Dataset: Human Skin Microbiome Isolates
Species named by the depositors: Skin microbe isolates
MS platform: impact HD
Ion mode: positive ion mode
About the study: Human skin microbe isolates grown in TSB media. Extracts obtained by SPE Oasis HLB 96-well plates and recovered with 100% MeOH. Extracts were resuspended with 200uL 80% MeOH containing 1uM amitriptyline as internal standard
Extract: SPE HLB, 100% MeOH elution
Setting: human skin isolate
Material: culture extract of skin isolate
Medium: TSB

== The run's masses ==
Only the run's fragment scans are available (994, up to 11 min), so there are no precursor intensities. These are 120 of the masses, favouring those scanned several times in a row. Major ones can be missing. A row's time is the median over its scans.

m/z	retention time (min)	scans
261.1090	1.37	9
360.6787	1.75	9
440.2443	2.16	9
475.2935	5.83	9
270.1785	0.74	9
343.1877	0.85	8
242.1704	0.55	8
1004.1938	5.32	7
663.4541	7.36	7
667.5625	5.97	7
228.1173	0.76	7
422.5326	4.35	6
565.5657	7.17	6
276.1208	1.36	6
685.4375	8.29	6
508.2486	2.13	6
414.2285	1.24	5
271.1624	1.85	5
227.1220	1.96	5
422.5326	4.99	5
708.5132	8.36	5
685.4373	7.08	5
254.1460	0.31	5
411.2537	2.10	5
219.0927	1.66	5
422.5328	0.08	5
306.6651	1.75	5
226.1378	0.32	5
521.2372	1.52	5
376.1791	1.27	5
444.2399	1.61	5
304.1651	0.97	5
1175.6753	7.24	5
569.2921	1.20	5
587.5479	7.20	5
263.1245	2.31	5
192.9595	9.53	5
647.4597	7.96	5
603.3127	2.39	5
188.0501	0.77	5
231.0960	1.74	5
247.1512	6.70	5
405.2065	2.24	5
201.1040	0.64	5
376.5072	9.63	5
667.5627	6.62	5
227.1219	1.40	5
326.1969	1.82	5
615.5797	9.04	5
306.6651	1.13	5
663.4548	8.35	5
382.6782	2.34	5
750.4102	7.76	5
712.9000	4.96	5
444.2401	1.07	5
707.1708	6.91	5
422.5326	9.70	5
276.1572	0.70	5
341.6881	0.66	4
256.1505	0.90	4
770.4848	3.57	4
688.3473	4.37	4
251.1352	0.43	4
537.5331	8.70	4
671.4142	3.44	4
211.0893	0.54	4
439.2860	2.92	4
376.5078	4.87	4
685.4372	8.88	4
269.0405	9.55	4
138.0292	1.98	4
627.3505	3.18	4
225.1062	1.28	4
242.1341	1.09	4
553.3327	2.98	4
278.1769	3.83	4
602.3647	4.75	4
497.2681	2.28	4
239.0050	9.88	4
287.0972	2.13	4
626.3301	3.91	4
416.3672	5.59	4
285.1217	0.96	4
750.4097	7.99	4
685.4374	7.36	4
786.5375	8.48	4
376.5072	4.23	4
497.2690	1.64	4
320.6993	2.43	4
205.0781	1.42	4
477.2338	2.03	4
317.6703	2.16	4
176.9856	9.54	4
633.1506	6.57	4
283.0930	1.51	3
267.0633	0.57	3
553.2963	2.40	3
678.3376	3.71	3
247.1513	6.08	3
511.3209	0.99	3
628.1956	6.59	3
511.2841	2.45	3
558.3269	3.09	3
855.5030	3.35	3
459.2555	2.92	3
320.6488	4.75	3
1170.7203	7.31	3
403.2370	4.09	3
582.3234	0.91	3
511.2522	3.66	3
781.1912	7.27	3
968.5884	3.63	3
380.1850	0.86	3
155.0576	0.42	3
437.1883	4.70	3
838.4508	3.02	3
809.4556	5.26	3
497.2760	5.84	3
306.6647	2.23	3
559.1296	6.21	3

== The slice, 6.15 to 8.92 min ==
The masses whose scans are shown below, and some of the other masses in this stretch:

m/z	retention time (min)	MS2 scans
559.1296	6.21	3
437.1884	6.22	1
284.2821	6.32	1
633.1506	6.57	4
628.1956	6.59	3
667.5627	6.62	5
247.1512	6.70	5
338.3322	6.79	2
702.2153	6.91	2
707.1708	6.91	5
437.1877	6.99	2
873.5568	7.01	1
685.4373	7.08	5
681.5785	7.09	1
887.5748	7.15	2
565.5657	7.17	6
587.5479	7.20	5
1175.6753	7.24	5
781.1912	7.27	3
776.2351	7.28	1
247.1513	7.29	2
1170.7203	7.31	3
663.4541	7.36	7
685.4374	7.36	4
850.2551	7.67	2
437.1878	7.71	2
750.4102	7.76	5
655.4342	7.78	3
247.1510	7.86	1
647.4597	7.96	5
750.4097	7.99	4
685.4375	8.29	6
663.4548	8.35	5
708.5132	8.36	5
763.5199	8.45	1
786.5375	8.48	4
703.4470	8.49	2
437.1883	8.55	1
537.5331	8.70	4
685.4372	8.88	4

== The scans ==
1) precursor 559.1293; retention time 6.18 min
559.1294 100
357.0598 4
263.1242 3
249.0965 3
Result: Tentative composition C26H25ClN6NaO3S+. A better scan would help confirm this. Estimated probability 0.69.
Structure candidates for C26H25ClN6O3S [M+Na]+, most likely first:
- N#CCCN(C1CCCC1)S(=O)(=O)c1ccc(Nc2ncc3c(n2)-c2ccc(Cl)cc2NC(=O)C3)cc1 (0.08)
- [C-]#[N+]CCN(C1CCCC1)S(=O)(=O)c1ccc(Nc2ncc3c(n2)-c2ccc(Cl)cc2NC(=O)C3)cc1 (0.03)
- none of these (0.89)
Fragment ions:
- 559.1294 = precursor
- 249.0965 = C9H14N4NaO3+

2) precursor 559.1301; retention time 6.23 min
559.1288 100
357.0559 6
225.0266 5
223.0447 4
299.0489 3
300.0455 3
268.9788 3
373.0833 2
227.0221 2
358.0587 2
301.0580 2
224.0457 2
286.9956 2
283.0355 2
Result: Tentative composition C26H25ClN6NaO3S+. A better scan would help confirm this. Estimated probability 0.69.
Structure candidates for C26H25ClN6O3S [M+Na]+, most likely first:
- N#CCCN(C1CCCC1)S(=O)(=O)c1ccc(Nc2ncc3c(n2)-c2ccc(Cl)cc2NC(=O)C3)cc1 (0.08)
- [C-]#[N+]CCN(C1CCCC1)S(=O)(=O)c1ccc(Nc2ncc3c(n2)-c2ccc(Cl)cc2NC(=O)C3)cc1 (0.03)
- none of these (0.89)

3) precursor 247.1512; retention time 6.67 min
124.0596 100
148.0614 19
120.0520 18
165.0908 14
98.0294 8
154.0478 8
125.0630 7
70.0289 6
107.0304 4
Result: By mass alone: 70.0289 C3H4NO+.

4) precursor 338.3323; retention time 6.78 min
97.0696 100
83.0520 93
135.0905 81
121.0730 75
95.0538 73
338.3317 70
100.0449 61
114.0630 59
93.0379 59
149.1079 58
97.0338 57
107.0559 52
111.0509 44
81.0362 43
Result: Not annotated.

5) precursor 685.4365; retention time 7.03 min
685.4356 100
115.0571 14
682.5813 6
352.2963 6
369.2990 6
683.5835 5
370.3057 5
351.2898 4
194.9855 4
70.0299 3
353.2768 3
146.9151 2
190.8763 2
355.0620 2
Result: The ion is C42H63NaO4P+. This ion alone may not settle the call.

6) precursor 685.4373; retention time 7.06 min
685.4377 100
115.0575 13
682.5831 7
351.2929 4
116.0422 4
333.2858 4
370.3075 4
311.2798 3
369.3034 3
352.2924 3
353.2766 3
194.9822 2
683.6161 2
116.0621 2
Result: The ion is C42H63NaO4P+. This ion alone may not settle the call.

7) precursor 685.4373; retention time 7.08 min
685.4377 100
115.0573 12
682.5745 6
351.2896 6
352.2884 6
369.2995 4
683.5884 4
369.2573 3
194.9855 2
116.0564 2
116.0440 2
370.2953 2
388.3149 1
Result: The ion is C42H63NaO4P+. This ion alone may not settle the call.

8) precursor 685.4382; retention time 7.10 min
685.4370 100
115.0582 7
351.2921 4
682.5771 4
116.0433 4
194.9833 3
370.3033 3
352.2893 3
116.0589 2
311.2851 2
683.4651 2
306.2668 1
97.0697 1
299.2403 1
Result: The ion is C42H63NaO4P+. This ion alone may not settle the call.

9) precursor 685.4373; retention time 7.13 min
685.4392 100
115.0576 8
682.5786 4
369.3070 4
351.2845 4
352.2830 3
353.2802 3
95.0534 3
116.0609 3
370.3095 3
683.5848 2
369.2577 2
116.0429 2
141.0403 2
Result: The ion is C42H63NaO4P+. This ion alone may not settle the call.

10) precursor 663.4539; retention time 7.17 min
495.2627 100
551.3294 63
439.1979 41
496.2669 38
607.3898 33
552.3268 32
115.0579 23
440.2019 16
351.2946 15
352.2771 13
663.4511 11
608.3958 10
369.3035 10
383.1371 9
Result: The ion is C42H64O4P+. A better scan would help confirm this.

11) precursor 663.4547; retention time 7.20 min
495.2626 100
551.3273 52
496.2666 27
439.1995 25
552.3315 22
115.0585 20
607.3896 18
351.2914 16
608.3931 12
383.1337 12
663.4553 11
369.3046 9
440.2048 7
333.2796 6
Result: The ion is C42H64O4P+. A better scan would help confirm this.

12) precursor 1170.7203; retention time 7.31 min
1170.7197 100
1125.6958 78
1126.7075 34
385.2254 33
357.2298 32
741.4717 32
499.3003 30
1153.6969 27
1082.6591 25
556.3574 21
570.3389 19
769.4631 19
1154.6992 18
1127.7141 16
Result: Mass differences fit HNCO to 1127.7141, CH3NO to 1125.6958.

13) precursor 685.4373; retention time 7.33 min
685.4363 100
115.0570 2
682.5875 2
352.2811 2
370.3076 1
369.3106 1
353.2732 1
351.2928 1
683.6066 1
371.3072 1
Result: The ion is C42H63NaO4P+. This ion alone may not settle the call.

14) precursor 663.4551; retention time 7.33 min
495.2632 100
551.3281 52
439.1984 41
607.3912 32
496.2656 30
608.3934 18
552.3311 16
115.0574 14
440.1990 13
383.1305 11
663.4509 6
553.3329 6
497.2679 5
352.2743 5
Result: The ion is C42H64O4P+. A better scan would help confirm this.

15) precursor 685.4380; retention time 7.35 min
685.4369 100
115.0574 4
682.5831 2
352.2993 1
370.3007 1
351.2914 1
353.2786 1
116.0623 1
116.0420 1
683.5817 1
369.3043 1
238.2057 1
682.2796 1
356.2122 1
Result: The ion is C42H63NaO4P+. This ion alone may not settle the call.

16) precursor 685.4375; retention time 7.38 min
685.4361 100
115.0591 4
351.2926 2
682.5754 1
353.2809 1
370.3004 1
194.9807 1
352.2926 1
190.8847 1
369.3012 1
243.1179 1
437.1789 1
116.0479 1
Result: The ion is C42H63NaO4P+. This ion alone may not settle the call.

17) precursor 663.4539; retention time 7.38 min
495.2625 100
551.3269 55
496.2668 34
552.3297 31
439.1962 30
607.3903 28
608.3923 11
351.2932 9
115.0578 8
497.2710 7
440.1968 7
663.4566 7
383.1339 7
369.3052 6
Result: The ion is C42H64O4P+. A better scan would help confirm this.

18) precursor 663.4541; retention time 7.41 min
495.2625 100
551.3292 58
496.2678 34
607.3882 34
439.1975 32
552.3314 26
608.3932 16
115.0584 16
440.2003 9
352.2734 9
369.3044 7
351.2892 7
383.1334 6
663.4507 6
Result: The ion is C42H64O4P+. A better scan would help confirm this.

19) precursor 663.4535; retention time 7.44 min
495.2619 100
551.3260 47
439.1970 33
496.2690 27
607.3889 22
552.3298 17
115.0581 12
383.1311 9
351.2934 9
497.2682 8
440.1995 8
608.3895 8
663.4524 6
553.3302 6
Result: The ion is C42H64O4P+. A better scan would help confirm this.

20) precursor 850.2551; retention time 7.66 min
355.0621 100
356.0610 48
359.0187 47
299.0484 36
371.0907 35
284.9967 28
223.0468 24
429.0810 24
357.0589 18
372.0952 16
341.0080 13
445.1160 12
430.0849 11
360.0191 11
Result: Tentative composition C42H44NO18+. This ion alone may not settle the call. Estimated probability 0.76.
Fragment ions:
- 445.1160 = C25H19NO7+•
- 429.0810 = C21H17O10+
- 371.0907 = C23H15O5+
- 356.0610 = C14H14NO10+
- 284.9967 = C6H7NO12+•
- 223.0468 = C10H9NO5+•

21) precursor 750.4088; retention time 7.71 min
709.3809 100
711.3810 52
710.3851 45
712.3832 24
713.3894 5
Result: Tentative formulas, best first: C39H60NO13+ 0.11.

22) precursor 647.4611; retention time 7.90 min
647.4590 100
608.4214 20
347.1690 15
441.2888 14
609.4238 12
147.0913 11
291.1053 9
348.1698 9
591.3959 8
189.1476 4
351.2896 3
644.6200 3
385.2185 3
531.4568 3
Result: Mass differences fit C4H8 to 591.3959. By mass alone: 147.0913 C9H11N2+.

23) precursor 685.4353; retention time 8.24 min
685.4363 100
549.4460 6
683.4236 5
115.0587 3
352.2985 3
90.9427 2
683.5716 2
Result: The ion is C42H63NaO4P+. This ion alone may not settle the call.

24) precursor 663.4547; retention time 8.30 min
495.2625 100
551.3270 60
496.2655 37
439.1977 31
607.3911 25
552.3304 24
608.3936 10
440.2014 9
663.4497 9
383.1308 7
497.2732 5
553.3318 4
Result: The ion is C42H64O4P+. A better scan would help confirm this.

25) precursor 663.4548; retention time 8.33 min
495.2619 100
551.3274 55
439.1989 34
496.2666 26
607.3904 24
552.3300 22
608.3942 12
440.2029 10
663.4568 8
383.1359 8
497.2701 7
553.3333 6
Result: The ion is C42H64O4P+. A better scan would help confirm this.

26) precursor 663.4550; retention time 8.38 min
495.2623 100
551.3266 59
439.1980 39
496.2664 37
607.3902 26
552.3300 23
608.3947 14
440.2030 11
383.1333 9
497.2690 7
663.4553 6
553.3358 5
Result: The ion is C42H64O4P+. A better scan would help confirm this.

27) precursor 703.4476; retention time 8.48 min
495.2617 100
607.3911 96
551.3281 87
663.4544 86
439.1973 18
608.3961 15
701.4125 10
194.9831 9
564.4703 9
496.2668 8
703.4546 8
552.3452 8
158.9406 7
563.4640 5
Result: Tentative composition C42H65NaO5P+. Estimated probability 0.87.
Fragment ions:
- 703.4546 = precursor
- 663.4544 = C42H64O4P+ (loss of HNaO)
- 607.3911 = C38H56O4P+ (loss of C4H9NaO)
- 551.3281 = C34H48O4P+
- 495.2617 = C28H41NaO4P+

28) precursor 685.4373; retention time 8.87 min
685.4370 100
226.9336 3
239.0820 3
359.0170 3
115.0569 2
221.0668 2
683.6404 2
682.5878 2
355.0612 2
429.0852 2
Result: The ion is C42H63NaO4P+. This ion alone may not settle the call.

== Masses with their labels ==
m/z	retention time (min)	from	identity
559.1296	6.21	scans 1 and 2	tentatively C26H25ClN6NaO3S+
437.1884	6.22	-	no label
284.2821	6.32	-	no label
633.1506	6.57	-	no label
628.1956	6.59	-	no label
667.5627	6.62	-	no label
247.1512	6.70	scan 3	no label
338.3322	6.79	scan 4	no label
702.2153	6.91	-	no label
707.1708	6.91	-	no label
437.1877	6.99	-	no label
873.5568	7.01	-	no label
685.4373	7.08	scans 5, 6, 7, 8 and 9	probably C42H63NaO4P+
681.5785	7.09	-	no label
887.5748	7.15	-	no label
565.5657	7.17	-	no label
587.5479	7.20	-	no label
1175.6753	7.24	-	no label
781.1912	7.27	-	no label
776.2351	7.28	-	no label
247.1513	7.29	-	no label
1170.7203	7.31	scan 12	no label
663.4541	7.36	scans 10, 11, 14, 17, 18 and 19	probably C42H64O4P+
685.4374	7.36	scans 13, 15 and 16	probably C42H63NaO4P+
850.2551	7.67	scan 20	tentatively C42H44NO18+
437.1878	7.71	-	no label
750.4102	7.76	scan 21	no label
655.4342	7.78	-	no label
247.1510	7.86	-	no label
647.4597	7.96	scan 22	no label
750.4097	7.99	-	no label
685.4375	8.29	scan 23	probably C42H63NaO4P+
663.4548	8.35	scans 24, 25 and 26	probably C42H64O4P+
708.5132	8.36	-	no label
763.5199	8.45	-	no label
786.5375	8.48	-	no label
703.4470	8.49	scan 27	tentatively C42H65NaO5P+
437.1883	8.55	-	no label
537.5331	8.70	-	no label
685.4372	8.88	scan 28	probably C42H63NaO4P+